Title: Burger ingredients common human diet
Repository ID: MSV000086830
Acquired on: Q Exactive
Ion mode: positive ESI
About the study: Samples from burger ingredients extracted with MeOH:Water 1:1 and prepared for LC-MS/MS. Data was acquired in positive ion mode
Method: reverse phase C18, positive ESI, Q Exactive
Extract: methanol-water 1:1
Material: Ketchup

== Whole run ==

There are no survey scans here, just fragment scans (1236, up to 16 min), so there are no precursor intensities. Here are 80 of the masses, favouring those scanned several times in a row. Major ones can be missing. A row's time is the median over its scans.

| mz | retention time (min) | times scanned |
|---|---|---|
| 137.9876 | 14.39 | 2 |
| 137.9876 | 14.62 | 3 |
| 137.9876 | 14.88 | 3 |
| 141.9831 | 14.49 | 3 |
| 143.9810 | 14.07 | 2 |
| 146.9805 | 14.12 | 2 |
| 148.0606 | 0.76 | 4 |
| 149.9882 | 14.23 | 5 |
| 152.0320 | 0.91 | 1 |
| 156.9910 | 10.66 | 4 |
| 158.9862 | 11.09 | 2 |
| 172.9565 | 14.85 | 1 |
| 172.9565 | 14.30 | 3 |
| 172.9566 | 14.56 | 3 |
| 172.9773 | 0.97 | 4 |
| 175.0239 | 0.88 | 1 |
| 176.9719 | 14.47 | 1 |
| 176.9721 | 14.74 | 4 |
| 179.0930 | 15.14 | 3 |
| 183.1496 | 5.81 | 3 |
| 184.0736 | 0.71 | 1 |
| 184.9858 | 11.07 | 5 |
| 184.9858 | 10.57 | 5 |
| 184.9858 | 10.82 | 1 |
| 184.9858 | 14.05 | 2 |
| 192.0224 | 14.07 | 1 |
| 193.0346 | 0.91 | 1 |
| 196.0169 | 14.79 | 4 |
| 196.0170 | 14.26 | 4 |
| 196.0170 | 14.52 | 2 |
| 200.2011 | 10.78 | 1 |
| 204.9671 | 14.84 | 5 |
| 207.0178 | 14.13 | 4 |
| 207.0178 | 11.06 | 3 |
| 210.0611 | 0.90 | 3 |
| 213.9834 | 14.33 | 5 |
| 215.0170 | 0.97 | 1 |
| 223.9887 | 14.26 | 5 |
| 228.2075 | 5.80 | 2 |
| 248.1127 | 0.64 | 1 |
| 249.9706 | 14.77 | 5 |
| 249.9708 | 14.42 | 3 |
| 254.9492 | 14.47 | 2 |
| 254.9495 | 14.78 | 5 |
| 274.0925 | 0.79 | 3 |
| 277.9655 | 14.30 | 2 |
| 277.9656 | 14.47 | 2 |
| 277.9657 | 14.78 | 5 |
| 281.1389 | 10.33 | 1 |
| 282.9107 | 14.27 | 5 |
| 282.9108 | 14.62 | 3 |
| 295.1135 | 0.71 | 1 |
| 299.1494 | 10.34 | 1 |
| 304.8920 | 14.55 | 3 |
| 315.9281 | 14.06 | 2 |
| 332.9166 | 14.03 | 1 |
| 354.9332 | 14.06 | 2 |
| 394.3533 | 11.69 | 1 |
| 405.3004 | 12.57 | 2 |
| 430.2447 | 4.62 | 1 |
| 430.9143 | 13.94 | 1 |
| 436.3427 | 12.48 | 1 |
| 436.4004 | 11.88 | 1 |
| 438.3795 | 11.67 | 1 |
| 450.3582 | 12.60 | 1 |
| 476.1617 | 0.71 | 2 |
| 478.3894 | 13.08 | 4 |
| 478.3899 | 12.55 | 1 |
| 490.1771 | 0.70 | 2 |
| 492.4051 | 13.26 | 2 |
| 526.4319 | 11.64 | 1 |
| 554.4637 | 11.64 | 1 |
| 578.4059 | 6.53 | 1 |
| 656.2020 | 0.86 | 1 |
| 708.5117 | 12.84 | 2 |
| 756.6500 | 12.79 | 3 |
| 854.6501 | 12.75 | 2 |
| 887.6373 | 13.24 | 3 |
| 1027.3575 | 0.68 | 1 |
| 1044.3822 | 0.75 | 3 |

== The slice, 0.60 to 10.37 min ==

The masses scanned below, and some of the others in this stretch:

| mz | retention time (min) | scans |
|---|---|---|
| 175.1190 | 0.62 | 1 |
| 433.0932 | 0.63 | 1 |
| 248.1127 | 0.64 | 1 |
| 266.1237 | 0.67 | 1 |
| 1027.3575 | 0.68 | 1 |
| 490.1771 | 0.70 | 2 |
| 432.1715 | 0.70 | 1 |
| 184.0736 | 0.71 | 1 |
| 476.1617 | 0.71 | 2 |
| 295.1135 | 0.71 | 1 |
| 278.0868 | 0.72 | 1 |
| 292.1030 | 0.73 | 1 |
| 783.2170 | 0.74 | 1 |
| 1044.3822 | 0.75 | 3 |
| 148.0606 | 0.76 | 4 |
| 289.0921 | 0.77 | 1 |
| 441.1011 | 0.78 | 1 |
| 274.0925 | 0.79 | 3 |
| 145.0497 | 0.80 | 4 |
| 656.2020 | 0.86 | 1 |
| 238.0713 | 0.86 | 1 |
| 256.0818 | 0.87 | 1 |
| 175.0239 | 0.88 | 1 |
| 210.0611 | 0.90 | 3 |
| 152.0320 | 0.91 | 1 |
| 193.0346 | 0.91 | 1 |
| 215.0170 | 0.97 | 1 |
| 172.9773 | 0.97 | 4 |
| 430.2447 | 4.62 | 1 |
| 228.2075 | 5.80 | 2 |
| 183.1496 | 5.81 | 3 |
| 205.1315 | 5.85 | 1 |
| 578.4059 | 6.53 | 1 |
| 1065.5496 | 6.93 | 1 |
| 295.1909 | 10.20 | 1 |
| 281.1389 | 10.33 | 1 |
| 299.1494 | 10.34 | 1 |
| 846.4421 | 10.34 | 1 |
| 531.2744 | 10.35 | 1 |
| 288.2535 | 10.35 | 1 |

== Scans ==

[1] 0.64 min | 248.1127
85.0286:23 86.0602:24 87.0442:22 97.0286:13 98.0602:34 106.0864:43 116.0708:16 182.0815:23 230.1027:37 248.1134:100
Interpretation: [M+H]+ of CAR 3:1;O2, C10H17NO6 (rule-based lipid annotation).
Peaks:
  85.0286: C4H5O2+
  86.0602: C4H8NO+
  87.0442: C4H7O2+
  97.0286: C5H5O2+
  98.0602: C5H8NO+
  106.0864: C4H12NO2+
  116.0708: C5H10NO2+
  182.0815: C9H12NO3+
  230.1027: C10H16NO5+
  248.1134: precursor

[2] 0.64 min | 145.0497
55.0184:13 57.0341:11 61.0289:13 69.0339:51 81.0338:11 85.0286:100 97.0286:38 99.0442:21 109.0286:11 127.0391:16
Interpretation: Ion formula C6H9O4+; adduct and structure open.
Peaks:
  55.0184: C3H3O+
  57.0341: C3H5O+
  61.0289: C2H5O2+
  69.0339: C4H5O+
  81.0338: C5H5O+
  85.0286: C4H5O2+
  97.0286: C5H5O2+
  99.0442: C5H7O2+
  109.0286: C6H5O2+
  127.0391: C6H7O3+

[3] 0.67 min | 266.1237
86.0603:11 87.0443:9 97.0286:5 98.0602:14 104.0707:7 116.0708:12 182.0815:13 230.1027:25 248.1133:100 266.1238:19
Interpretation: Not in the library, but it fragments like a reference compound (O=CC(NCC(O)CO)C(O)C(O)C(O)CO) offset by +12.0000 = +C. Ion C10H20NO7+, neutral C10H19NO7. Treat the relationship as a lead only.
Peaks:
  86.0603: C4H8NO+
  97.0286: C5H5O2+
  98.0602: C5H8NO+
  104.0707: C4H10NO2+
  116.0708: C5H10NO2+
  182.0815: C9H12NO3+
  230.1027: C10H16NO5+
  248.1133: C10H18NO6+
  266.1238: precursor

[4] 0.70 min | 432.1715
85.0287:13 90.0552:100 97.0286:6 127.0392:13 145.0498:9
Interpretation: The ion is best explained as C15H30NO13+.
Peaks:
  85.0287: C4H5O2+
  97.0286: C5H5O2+
  127.0392: C6H7O3+
  145.0498: C6H9O4+

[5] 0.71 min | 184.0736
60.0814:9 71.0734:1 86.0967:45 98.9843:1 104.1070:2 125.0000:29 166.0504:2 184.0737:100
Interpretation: Level 2: Phosphocholine | C5H15NO4P | [M]+ | C[N+](C)(C)CCOP(=O)(O)O.
Peaks:
  60.0814: C3H10N+ protonated trimethylamine
  86.0967: C5H12N+
  98.9843: H4O4P+
  104.1070: C5H14NO+ choline
  125.0000: C2H6O4P+
  184.0737: precursor

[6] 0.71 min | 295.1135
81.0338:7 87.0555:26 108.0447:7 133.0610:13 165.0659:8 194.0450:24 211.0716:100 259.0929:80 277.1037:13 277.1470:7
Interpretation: Likely formula C10H18N2O8 ([M+H]+, ion C10H19N2O8+).
Structure candidates for C10H18N2O8 [M+H]+, most likely first:
  Fructose-asparagine, NC(=O)CC(NCC(=O)C(O)C(O)C(O)CO)C(=O)O, p=0.31
  NC(=O)CC(NCC1(O)OCC(O)C(O)C1O)C(=O)O, p=0.04
  NC(=O)CC(NC(C=O)C(O)C(O)C(O)CO)C(=O)O (in silico), p=0.04
  something else, p=0.61
Peaks:
  81.0338: C5H5O+
  87.0555: C3H7N2O+
  108.0447: C6H6NO+
  133.0610: C4H9N2O3+
  165.0659: C8H9N2O2+
  194.0450: C9H8NO4+
  211.0716: C9H11N2O4+
  259.0929: C10H15N2O6+
  277.1037: C10H17N2O7+

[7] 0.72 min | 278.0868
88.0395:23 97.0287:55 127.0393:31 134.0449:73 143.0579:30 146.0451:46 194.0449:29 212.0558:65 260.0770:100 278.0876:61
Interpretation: Ion formula C10H16NO8+; adduct and structure open.
Peaks:
  88.0395: C3H6NO2+
  97.0287: C5H5O2+
  127.0393: C6H7O3+
  134.0449: C4H8NO4+
  146.0451: C5H8NO4+
  194.0449: C9H8NO4+
  212.0558: C9H10NO5+
  260.0770: C10H14NO7+
  278.0876: precursor

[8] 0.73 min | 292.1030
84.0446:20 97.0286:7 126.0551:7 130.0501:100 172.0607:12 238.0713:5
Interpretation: Ion formula C11H18NO8+; adduct and structure open.
Peaks:
  84.0446: C4H6NO+
  97.0286: C5H5O2+
  126.0551: C6H8NO2+
  130.0501: C5H8NO3+
  172.0607: C7H10NO4+
  238.0713: C11H12NO5+

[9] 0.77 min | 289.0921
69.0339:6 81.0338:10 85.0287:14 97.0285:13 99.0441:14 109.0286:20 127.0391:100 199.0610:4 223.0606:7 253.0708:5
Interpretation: Ion formula C12H17O8+; adduct and structure open.
Peaks:
  69.0339: C4H5O+
  81.0338: C5H5O+
  85.0287: C4H5O2+
  97.0285: C5H5O2+
  99.0441: C5H7O2+
  109.0286: C6H5O2+
  127.0391: C6H7O3+
  199.0610: C9H11O5+
  223.0606: C11H11O5+
  253.0708: C12H13O6+

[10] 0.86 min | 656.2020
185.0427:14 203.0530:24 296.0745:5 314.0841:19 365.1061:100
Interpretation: Glycan 3'-Sialyllactose, CC(=O)NC1C(O)CC(OC2C(O)C(CO)OC(OC3C(CO)OC(O)C(O)C3O)C2O)(C(=O)O)OC1C(O)C(O)CO or a close isomer (C23H39NO19, [M+Na]+).
Structure candidates for C23H39NO19 [M+Na]+, most likely first:
  Glycan 3'-Sialyllactose, CC(=O)NC1C(O)CC(OC2C(O)C(CO)OC(OC3C(CO)OC(O)C(O)C3O)C2O)(C(=O)O)OC1C(O)C(O)CO, p=0.05
  CC(=O)NC1C(O)CC(OCC2OC(OC(C(O)CO)C(O)C(O)C=O)C(O)C(O)C2O)(C(=O)O)OC1C(O)C(O)CO, p=0.05
  CC(=O)NC1C(O)CC(OC2C(CO)OC(OC3C(CO)OC(O)C(O)C3O)C(O)C2O)(C(=O)O)OC1C(O)C(O)CO, p=0.04
  CC(=O)NC1C(O)CC(OC2C(O)C(CO)OC(OCC3OC(O)C(O)C(O)C3O)C2O)(C(=O)O)OC1C(O)C(O)CO, p=0.03
  something else, p=0.83
Peaks:
  185.0427: C6H10NaO5+
  203.0530: C6H12NaO6+
  296.0745: C11H15NNaO7+
  314.0841: C11H17NNaO8+
  365.1061: C12H22NaO11+

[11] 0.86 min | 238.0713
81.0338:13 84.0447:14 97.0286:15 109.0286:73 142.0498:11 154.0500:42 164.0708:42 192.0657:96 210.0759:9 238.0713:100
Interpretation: Ion formula C11H12NO5+; adduct and structure open. Class: Carboxylic acids and derivatives.
Peaks:
  81.0338: C5H5O+
  84.0447: C4H6NO+
  97.0286: C5H5O2+
  109.0286: C6H5O2+
  142.0498: C6H8NO3+
  154.0500: C7H8NO3+
  164.0708: C9H10NO2+
  192.0657: C10H10NO3+
  210.0759: C10H12NO4+
  238.0713: precursor

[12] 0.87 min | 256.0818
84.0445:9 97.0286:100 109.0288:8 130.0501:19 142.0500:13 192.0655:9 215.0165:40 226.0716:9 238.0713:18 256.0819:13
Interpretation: Ion formula C11H14NO6+; adduct and structure open.
Peaks:
  84.0445: C4H6NO+
  97.0286: C5H5O2+
  109.0288: C6H5O2+
  130.0501: C5H8NO3+
  142.0500: C6H8NO3+
  192.0655: C10H10NO3+
  226.0716: C10H12NO5+
  238.0713: C11H12NO5+
  256.0819: precursor

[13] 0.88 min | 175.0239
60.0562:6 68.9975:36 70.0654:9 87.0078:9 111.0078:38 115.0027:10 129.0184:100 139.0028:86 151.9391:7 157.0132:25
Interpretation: Ion formula C6H7O6+; adduct and structure open. May be an in-source fragment.
Peaks:
  68.9975: C3HO2+
  87.0078: C3H3O3+
  111.0078: C5H3O3+
  115.0027: C4H3O4+
  129.0184: C5H5O4+
  157.0132: C6H5O5+

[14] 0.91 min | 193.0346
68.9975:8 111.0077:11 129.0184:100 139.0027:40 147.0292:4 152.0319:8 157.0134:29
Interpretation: Neutral formula C6H8O7 ([M+H]+); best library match Citric acid, SMILES O=C(O)CC(O)(CC(=O)O)C(=O)O.
Peaks:
  68.9975: C3HO2+
  111.0077: C5H3O3+
  129.0184: C5H5O4+
  147.0292: C5H7O5+
  157.0134: C6H5O5+

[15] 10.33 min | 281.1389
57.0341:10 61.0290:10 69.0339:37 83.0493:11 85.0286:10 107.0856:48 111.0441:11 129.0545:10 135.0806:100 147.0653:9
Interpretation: Ion formula C15H21O5+; adduct and structure open.
Structure candidates for C15H22O6 [M+H-H2O]+, most likely first:
  Cc1ccc(C2OC(CO)C(O)C(C(O)CO)O2)cc1C, p=0.27
  Cc1ccc(C2OCC(O)C(C(O)C(O)CO)O2)cc1C, p=0.09
  Cc1ccc(C2OCC(O)C(C(O)C(O)CO)O2)c(C)c1, p=0.07
  something else, p=0.57
Peaks:
  57.0341: C3H5O+
  61.0290: C2H5O2+
  69.0339: C4H5O+
  83.0493: C5H7O+
  85.0286: C4H5O2+
  107.0856: C8H11+
  111.0441: C6H7O2+
  129.0545: C6H9O3+
  135.0806: C9H11O+
  147.0653: C6H11O4+

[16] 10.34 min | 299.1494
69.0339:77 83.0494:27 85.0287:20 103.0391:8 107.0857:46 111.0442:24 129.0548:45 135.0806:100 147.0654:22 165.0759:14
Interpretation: Likely formula C15H22O6 ([M+H]+, ion C15H23O6+).
Structure candidates for C15H22O6 [M+H]+, most likely first:
  Cc1ccc(C2OCC(O)C(C(O)C(O)CO)O2)cc1C, p=0.14
  Cc1ccc(C2OC(CO)C(O)C(C(O)CO)O2)cc1C, p=0.11
  Cc1ccc(C2OCC(O)C(C(O)C(O)CO)O2)c(C)c1, p=0.05
  something else, p=0.70
Peaks:
  69.0339: C4H5O+
  83.0494: C5H7O+
  85.0287: C4H5O2+
  103.0391: C4H7O3+
  107.0857: C8H11+
  111.0442: C6H7O2+
  129.0548: C6H9O3+
  135.0806: C9H11O+
  147.0654: C6H11O4+
  165.0759: C6H13O5+

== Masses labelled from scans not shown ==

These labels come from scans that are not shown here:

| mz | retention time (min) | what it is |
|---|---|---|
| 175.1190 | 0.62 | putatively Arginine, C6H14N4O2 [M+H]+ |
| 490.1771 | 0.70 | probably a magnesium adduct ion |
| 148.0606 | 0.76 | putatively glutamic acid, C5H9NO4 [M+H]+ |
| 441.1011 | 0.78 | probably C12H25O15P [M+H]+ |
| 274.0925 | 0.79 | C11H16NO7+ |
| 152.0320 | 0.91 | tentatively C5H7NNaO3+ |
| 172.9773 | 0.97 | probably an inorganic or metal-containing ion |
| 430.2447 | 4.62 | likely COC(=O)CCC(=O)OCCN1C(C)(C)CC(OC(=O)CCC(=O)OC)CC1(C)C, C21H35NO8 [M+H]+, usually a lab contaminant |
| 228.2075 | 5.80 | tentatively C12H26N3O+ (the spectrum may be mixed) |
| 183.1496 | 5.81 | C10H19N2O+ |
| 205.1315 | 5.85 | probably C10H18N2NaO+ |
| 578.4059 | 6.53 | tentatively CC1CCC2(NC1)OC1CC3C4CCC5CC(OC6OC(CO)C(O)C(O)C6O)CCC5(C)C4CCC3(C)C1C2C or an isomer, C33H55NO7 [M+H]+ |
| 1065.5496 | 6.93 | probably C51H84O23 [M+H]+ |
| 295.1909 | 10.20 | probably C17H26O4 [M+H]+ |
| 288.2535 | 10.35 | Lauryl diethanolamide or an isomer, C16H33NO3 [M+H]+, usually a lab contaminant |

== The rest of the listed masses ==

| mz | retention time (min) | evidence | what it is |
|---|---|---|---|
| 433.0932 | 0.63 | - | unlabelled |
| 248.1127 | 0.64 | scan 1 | CAR 3:1;O2, C10H17NO6 [M+H]+ |
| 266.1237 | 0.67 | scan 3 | C10H20NO7+ |
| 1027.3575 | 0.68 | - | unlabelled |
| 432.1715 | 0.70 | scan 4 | C15H30NO13+ |
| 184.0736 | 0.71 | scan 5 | putatively Phosphocholine, C5H15NO4P [M]+ |
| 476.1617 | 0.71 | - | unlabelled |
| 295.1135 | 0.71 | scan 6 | probably C10H18N2O8 [M+H]+ |
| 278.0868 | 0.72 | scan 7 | C10H16NO8+ |
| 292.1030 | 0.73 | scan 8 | C11H18NO8+ |
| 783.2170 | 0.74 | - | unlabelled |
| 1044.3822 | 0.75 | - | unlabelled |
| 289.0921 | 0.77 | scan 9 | C12H17O8+ |
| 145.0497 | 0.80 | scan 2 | C6H9O4+ |
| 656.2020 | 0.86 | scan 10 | Glycan 3'-Sialyllactose or an isomer, C23H39NO19 [M+Na]+ |
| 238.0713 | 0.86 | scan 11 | C11H12NO5+ |
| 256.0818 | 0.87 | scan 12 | C11H14NO6+ |
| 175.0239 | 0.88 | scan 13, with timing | probably [M+H-H2O]+ of the molecule that gives 193.0346 (putatively Citric acid) |
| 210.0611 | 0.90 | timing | probably [M+NH4]+ of the molecule that gives 193.0346 (putatively Citric acid) |
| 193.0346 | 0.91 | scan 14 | putatively Citric acid, C6H8O7 [M+H]+ |
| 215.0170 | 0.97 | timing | probably [M+Na]+ of the molecule that gives 193.0346 (putatively Citric acid) |
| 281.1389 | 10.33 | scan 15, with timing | probably [M+H-H2O]+ of the molecule that gives 299.1494 (C15H22O6) |
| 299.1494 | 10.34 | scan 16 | probably C15H22O6 [M+H]+ |
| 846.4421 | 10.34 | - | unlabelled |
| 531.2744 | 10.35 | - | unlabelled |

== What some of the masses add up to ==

- At 0.91 min, 4 masses probably come from one molecule, putatively Citric acid (C6H8O7): 193.0346 [M+H]+, 215.0170 [M+Na]+, 210.0611 [M+NH4]+ and 175.0239 [M+H-H2O]+.
- At 10.34 min, 2 masses probably come from one molecule, C15H22O6: 299.1494 [M+H]+ and 281.1389 [M+H-H2O]+.